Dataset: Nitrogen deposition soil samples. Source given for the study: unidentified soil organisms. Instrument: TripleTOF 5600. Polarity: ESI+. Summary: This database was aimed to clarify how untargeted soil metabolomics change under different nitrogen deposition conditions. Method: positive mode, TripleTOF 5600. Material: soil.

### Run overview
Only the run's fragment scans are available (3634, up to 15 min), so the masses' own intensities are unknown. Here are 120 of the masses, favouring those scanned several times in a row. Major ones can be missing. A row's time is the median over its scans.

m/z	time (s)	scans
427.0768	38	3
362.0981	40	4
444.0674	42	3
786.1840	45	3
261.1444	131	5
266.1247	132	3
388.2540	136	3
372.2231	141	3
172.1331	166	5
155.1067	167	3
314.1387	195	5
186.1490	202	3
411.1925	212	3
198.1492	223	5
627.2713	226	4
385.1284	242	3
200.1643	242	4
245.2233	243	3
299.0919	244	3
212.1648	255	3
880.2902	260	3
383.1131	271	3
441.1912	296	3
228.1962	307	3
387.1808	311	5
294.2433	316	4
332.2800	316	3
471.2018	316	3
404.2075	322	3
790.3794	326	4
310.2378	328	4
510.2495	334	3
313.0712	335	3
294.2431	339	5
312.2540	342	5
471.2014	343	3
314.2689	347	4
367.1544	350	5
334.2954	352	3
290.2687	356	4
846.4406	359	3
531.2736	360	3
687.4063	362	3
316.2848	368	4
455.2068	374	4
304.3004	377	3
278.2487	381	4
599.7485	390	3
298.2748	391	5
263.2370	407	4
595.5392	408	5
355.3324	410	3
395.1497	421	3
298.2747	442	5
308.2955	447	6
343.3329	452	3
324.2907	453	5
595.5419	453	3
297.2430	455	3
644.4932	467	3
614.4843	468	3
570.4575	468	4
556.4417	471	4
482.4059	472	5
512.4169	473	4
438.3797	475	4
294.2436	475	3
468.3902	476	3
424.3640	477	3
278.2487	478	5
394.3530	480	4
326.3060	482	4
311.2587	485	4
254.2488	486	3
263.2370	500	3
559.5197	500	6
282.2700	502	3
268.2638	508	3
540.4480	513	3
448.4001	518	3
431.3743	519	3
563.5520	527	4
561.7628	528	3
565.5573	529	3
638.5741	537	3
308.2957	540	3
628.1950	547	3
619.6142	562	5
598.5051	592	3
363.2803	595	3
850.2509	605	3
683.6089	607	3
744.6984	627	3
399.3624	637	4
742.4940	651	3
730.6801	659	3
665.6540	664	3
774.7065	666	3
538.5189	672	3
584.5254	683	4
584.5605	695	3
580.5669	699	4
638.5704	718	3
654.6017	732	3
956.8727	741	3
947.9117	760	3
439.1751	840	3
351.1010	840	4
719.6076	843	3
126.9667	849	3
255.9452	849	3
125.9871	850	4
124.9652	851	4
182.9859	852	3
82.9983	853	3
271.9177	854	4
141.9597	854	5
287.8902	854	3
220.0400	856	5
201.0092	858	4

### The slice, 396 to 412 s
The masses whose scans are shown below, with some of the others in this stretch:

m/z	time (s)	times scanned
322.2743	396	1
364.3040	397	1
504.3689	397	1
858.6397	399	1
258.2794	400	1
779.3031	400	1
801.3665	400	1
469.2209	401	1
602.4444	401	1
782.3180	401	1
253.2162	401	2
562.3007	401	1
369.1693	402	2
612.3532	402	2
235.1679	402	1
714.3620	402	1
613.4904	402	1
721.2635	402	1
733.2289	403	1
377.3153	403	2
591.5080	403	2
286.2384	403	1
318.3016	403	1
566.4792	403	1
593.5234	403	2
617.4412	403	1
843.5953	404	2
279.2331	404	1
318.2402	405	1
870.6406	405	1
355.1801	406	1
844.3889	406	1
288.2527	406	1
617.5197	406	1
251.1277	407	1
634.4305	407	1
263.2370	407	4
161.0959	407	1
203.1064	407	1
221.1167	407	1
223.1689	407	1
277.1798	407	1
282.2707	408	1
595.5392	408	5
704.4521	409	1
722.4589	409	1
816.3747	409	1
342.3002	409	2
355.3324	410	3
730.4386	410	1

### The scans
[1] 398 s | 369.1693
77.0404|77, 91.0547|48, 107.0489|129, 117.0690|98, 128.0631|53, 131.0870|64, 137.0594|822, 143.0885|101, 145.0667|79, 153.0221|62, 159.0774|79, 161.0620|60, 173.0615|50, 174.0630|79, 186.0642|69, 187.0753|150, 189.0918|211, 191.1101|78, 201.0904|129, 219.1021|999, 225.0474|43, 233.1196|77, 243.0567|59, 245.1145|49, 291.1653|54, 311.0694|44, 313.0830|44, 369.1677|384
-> Ion formula probably C22H25O5+.
Annotated peaks:
  369.1677 = C22H25O5+ precursor
  233.1196 = C14H17O3+
  219.1021 = C13H15O3+
  201.0904 = C13H13O2+
  189.0918 = C12H13O2+
  187.0753 = C12H11O2+
  173.0615 = C11H9O2+
  137.0594 = C8H9O2+
  131.0870 = C10H11+
  117.0690 = C9H9+
  107.0489 = C7H7O+
  91.0547 = C7H7+

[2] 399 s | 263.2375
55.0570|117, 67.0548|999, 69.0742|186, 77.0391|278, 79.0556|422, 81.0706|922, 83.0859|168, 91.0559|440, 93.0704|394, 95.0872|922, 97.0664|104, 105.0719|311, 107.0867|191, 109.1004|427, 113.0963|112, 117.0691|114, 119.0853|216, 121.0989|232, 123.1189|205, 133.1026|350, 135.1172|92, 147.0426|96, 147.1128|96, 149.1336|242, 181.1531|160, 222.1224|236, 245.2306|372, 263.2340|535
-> Composition C18H31O+; not identified further. Class: Fatty Acyls.
Annotated peaks:
  149.1336 = C11H17+
  135.1172 = C10H15+
  133.1026 = C10H13+
  119.0853 = C9H11+
  117.0691 = C9H9+
  113.0963 = C7H13O+
  109.1004 = C8H13+
  107.0867 = C8H11+
  97.0664 = C6H9O+
  95.0872 = C7H11+
  93.0704 = C7H9+
  91.0559 = C7H7+
  83.0859 = C6H11+
  81.0706 = C6H9+
  79.0556 = C6H7+
  77.0391 = C6H5+
  67.0548 = C5H7+

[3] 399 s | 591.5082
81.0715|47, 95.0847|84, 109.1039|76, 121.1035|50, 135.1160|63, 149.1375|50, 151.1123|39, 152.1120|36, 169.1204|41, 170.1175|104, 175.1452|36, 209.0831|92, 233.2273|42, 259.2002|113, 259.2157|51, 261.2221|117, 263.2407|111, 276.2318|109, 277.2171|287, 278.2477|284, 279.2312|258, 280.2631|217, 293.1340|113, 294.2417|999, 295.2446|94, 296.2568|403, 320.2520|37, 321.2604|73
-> Ion formula probably C36H67N2O4+. Another ion of the same compound would help confirm this.
Annotated peaks:
  321.2604 = C24H33+
  296.2568 = C18H34NO2+
  294.2417 = C18H32NO2+
  280.2631 = C18H34NO+
  278.2477 = C18H32NO+
  277.2171 = C18H29O2+
  276.2318 = C18H30NO+
  261.2221 = C18H29O+
  259.2157 = C17H27N2+
  259.2002 = C13H27N2O3+
  233.2273 = C17H29+
  209.0831 = C11H13O4+
  170.1175 = C9H16NO2+
  135.1160 = C10H15+
  95.0847 = C7H11+
  81.0715 = C6H9+

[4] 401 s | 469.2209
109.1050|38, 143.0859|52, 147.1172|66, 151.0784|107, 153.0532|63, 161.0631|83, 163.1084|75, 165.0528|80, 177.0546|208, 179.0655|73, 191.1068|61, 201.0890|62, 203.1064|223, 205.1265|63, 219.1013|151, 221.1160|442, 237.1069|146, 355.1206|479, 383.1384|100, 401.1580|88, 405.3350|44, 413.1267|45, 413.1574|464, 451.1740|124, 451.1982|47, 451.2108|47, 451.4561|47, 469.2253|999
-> Mass differences fit C4H8 to 413.1574, C5H8 to 401.1580. Low-mass fragments fit 147.1172 C11H15+, 143.0859 C11H11+.

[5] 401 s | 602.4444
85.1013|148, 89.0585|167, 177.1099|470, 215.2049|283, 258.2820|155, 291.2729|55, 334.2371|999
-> Low-mass fragments fit 89.0585 C4H9O2+, 85.1013 C6H13+. Often a marker: 89.0585 (polyethylene glycol unit); isomers are possible.

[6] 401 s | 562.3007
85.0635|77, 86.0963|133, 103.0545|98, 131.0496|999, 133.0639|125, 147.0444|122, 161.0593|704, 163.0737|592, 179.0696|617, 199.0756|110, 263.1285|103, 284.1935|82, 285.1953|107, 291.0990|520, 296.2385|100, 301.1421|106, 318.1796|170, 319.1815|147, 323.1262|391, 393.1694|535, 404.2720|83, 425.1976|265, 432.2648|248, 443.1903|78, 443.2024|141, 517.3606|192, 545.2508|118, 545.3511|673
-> Tentatively COc1cc(C(O)C(COC(=O)CC(C)C)Oc2ccc(C=CCOC(=O)CC(C)C)cc2OC)ccc1O or a related isomer (C30H40O9, [M+NH4]+).

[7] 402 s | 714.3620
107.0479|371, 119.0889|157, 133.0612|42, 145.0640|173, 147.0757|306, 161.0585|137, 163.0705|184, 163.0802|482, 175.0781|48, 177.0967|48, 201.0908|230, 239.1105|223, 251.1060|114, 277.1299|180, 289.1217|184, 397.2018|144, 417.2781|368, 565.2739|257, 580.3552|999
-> Low-mass fragments fit 147.0757 C5H11N2O3+. Ranked ion formulas (unconfirmed): C30H52N9O9S+, score 0.09.

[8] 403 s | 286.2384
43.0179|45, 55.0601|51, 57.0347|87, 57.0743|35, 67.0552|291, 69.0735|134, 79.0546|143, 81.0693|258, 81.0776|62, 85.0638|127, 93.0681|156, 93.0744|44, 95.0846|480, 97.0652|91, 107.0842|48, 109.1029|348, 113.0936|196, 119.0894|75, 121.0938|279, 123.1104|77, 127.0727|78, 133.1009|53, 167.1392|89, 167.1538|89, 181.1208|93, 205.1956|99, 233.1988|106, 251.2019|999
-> Ion formula probably C16H32NO3+.
Annotated peaks:
  251.2019 = C16H27O2+ loss of H2O + NH3
  205.1956 = C15H25+
  133.1009 = C10H13+
  109.1029 = C8H13+
  107.0842 = C8H11+
  97.0652 = C6H9O+
  95.0846 = C7H11+
  85.0638 = C5H9O+
  81.0693 = C6H9+
  79.0546 = C6H7+
  67.0552 = C5H7+
  57.0347 = C3H5O+
  43.0179 = C2H3O+

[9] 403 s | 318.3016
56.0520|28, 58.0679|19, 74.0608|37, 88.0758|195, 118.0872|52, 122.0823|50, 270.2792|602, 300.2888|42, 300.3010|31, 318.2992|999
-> Composition C18H40NO3+; not identified further.
Annotated peaks:
  318.2992 = C18H40NO3+ precursor
  300.2888 = C18H38NO2+ loss of H2O
  270.2792 = C17H36NO+ loss of CH4O2
  122.0823 = C4H12NO3+
  118.0872 = C5H12NO2+
  88.0758 = C4H10NO+
  74.0608 = C3H8NO+
Possible structures for C18H39NO3 [M+H]+ (probability):
  N,N-bis(2-hydroxyethyl)tetradecan-1-amine oxide, CCCCCCCCCCCCCC[N+]([O-])(CCO)CCO: 0.27
  none of these: 0.73

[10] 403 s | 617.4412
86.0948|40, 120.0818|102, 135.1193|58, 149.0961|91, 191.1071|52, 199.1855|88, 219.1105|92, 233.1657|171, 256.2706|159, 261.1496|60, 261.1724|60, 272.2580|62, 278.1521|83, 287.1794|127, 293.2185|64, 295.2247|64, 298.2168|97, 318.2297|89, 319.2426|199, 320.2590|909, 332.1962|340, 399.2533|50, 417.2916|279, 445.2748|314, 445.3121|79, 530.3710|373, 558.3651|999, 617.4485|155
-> Mass differences fit C3H9N to 558.3651. Low-mass fragments fit 120.0818 C8H10N+.

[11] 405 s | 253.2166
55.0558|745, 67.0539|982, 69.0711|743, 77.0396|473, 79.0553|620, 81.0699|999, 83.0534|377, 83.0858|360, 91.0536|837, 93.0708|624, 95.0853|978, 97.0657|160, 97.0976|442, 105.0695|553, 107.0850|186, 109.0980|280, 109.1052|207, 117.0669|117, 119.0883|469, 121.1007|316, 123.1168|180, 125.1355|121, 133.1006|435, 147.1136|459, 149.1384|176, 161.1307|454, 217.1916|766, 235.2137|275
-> Composition C16H29O2+; not identified further.
Annotated peaks:
  133.1006 = C10H13+
  123.1168 = C9H15+
  121.1007 = C9H13+
  107.0850 = C8H11+
  105.0695 = C8H9+
  97.0657 = C6H9O+
  95.0853 = C7H11+
  93.0708 = C7H9+
  91.0536 = C7H7+
  83.0858 = C6H11+
  81.0699 = C6H9+
  79.0553 = C6H7+
  77.0396 = C6H5+
  69.0711 = C5H9+
  67.0539 = C5H7+
  55.0558 = C4H7+

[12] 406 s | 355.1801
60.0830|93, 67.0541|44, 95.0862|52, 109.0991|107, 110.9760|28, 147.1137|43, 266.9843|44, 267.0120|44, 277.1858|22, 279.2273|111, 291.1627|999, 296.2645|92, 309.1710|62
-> Mass differences fit CH2O2 + H2O to 291.1627. Low-mass fragments fit 95.0862 C7H11+.

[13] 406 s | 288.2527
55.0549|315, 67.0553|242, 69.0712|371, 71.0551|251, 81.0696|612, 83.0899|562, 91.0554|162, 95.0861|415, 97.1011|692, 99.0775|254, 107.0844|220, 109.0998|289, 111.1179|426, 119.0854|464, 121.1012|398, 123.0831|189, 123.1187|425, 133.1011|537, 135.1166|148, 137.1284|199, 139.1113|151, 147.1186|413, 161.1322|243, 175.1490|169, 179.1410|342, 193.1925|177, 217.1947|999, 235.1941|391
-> Likely formula C16H30O3 ([M+NH4]+, ion C16H34NO3+).
Annotated peaks:
  217.1947 = C16H25+
  175.1490 = C13H19+
  147.1186 = C11H15+
  139.1113 = C9H15O+
  135.1166 = C10H15+
  133.1011 = C10H13+
  121.1012 = C9H13+
  119.0854 = C9H11+
  111.1179 = C8H15+
  107.0844 = C8H11+
  97.1011 = C7H13+
  95.0861 = C7H11+
  91.0554 = C7H7+
  81.0696 = C6H9+
  69.0712 = C5H9+
  67.0553 = C5H7+
  55.0549 = C4H7+

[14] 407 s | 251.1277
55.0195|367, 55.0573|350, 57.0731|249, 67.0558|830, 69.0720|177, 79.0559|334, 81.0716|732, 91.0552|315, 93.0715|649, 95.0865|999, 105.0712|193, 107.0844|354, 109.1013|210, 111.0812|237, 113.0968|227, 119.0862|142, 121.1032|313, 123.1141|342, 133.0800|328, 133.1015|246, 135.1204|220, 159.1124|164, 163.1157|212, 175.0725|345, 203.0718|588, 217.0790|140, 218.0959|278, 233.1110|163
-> Composition C14H19O4+; not identified further.
Annotated peaks:
  203.0718 = C12H11O3+
  133.1015 = C10H13+
  119.0862 = C9H11+
  113.0968 = C7H13O+
  111.0812 = C7H11O+
  109.1013 = C8H13+
  107.0844 = C8H11+
  105.0712 = C8H9+
  95.0865 = C7H11+
  93.0715 = C7H9+
  91.0552 = C7H7+
  81.0716 = C6H9+
  79.0559 = C6H7+
  67.0558 = C5H7+
  55.0195 = C3H3O+

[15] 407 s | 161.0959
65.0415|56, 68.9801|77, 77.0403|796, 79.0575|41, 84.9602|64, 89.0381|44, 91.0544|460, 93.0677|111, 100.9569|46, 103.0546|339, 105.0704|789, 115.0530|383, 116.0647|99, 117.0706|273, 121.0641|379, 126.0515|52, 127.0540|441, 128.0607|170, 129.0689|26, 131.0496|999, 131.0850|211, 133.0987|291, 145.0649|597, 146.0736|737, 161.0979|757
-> Composition C11H13O+; not identified further.
Annotated peaks:
  161.0979 = C11H13O+ precursor
  145.0649 = C10H9O+ loss of CH4
  131.0850 = C10H11+ loss of CH2O
  131.0496 = C9H7O+ loss of C2H6
  127.0540 = C10H7+
  121.0641 = C8H9O+ loss of C3H4
  117.0706 = C9H9+ loss of C2H4O
  115.0530 = C9H7+ loss of C2H6O
  105.0704 = C8H9+ loss of C3H4O
  103.0546 = C8H7+ loss of C3H6O
  91.0544 = C7H7+ loss of C4H6O
  89.0381 = C7H5+ loss of C4H8O
  77.0403 = C6H5+ loss of C5H8O

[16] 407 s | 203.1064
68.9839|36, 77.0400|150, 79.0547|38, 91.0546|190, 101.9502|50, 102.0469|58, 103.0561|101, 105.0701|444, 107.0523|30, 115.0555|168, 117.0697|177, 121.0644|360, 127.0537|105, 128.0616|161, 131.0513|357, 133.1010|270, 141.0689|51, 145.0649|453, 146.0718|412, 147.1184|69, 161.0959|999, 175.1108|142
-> Composition C13H15O2+; not identified further.
Annotated peaks:
  175.1108 = C12H15O+ loss of CO
  161.0959 = C11H13O+ loss of C2H2O
  147.1184 = C11H15+ loss of C2O2
  145.0649 = C10H9O+ loss of C3H6O
  141.0689 = C11H9+ loss of C2H6O2
  133.1010 = C10H13+ loss of C3H2O2
  127.0537 = C10H7+ loss of C3H8O2
  121.0644 = C8H9O+ loss of C5H6O
  117.0697 = C9H9+ loss of C4H6O2
  115.0555 = C9H7+ loss of C4H8O2
  105.0701 = C8H9+ loss of C5H6O2
  91.0546 = C7H7+
  77.0400 = C6H5+

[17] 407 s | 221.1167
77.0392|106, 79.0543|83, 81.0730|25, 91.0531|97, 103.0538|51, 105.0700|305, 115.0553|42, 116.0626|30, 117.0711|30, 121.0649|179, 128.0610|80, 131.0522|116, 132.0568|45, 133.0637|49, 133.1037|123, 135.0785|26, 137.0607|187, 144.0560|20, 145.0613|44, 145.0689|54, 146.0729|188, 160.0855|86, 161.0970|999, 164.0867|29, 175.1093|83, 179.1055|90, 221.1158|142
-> Composition C13H17O3+; not identified further.
Annotated peaks:
  221.1158 = C13H17O3+ precursor
  179.1055 = C11H15O2+ loss of C2H2O
  161.0970 = C11H13O+ loss of C2H4O2
  137.0607 = C8H9O2+ loss of C5H8O
  133.0637 = C9H9O+ loss of C4H8O2
  121.0649 = C8H9O+
  115.0553 = C9H7+
  105.0700 = C8H9+
  103.0538 = C8H7+
  91.0531 = C7H7+
  79.0543 = C6H7+
  77.0392 = C6H5+

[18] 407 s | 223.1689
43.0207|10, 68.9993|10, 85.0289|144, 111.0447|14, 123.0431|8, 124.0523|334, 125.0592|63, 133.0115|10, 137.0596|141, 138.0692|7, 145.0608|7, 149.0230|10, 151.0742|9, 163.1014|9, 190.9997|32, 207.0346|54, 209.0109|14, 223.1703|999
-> Likely formula C14H22O2 ([M+H]+, ion C14H23O2+).
Annotated peaks:
  223.1703 = C14H23O2+ precursor
  137.0596 = C8H9O2+ loss of C6H14
  125.0592 = C7H9O2+ loss of C7H14
  111.0447 = C6H7O2+
  85.0289 = C4H5O2+

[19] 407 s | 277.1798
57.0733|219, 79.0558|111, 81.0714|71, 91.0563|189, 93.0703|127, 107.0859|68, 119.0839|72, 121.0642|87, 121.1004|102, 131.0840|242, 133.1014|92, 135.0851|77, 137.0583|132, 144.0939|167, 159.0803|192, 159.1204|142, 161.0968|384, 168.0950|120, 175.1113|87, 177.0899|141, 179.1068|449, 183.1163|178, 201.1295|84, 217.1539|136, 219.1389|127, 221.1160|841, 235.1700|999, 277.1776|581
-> Likely formula C17H24O3 ([M+H]+, ion C17H25O3+).
Annotated peaks:
  277.1776 = C17H25O3+ precursor
  235.1700 = C15H23O2+ loss of C2H2O
  221.1160 = C13H17O3+ loss of C4H8
  219.1389 = C14H19O2+ loss of C3H6O
  201.1295 = C14H17O+ loss of C3H8O2
  183.1163 = C14H15+
  179.1068 = C11H15O2+ loss of C6H10O
  177.0899 = C11H13O2+
  175.1113 = C12H15O+
  161.0968 = C11H13O+
  159.0803 = C11H11O+
  133.1014 = C10H13+
  121.1004 = C9H13+
  121.0642 = C8H9O+
  107.0859 = C8H11+
  93.0703 = C7H9+
  81.0714 = C6H9+
  79.0558 = C6H7+

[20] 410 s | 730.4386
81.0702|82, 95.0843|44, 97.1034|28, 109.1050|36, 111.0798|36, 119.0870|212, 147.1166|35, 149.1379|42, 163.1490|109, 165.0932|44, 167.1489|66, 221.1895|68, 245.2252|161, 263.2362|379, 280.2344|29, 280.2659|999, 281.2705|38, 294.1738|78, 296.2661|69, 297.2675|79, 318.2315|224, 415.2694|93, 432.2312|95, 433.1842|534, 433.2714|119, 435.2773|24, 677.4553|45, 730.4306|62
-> Low-mass fragments fit 163.1490 C12H19+, 81.0702 C6H9+.

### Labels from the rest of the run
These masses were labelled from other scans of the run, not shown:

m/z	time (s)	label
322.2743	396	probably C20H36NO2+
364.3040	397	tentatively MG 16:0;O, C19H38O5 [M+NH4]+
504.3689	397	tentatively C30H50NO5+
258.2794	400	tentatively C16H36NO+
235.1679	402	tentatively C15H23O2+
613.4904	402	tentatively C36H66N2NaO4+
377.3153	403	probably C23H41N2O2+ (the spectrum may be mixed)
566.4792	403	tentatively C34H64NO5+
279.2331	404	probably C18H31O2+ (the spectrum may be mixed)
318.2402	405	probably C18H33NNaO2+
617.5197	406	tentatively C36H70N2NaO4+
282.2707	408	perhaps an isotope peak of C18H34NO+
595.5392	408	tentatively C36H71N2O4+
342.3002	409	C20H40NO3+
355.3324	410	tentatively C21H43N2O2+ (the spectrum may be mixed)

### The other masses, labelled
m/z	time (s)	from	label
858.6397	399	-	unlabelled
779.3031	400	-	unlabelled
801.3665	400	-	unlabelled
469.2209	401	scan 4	unlabelled
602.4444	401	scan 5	unlabelled
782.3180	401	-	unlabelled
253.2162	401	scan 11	C16H29O2+
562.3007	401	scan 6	tentatively COc1cc(C(O)C(COC(=O)CC(C)C)Oc2ccc(C=CCOC(=O)CC(C)C)cc2OC)ccc1O or an isomer, C30H40O9 [M+NH4]+
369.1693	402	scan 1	tentatively C22H25O5+
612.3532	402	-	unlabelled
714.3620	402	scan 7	unlabelled
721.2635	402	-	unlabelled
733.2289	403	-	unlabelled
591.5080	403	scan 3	tentatively C36H67N2O4+
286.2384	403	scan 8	tentatively C16H32NO3+
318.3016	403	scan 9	C18H40NO3+
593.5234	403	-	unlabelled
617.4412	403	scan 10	unlabelled
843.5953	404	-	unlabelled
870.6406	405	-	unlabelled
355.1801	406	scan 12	unlabelled
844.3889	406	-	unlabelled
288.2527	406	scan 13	probably C16H30O3 [M+NH4]+
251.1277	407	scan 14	C14H19O4+
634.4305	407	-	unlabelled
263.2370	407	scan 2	C18H31O+
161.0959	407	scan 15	C11H13O+
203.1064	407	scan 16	C13H15O2+
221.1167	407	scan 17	C13H17O3+
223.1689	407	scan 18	probably C14H22O2 [M+H]+
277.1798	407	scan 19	probably C17H24O3 [M+H]+
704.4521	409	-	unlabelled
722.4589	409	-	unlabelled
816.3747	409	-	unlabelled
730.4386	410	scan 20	unlabelled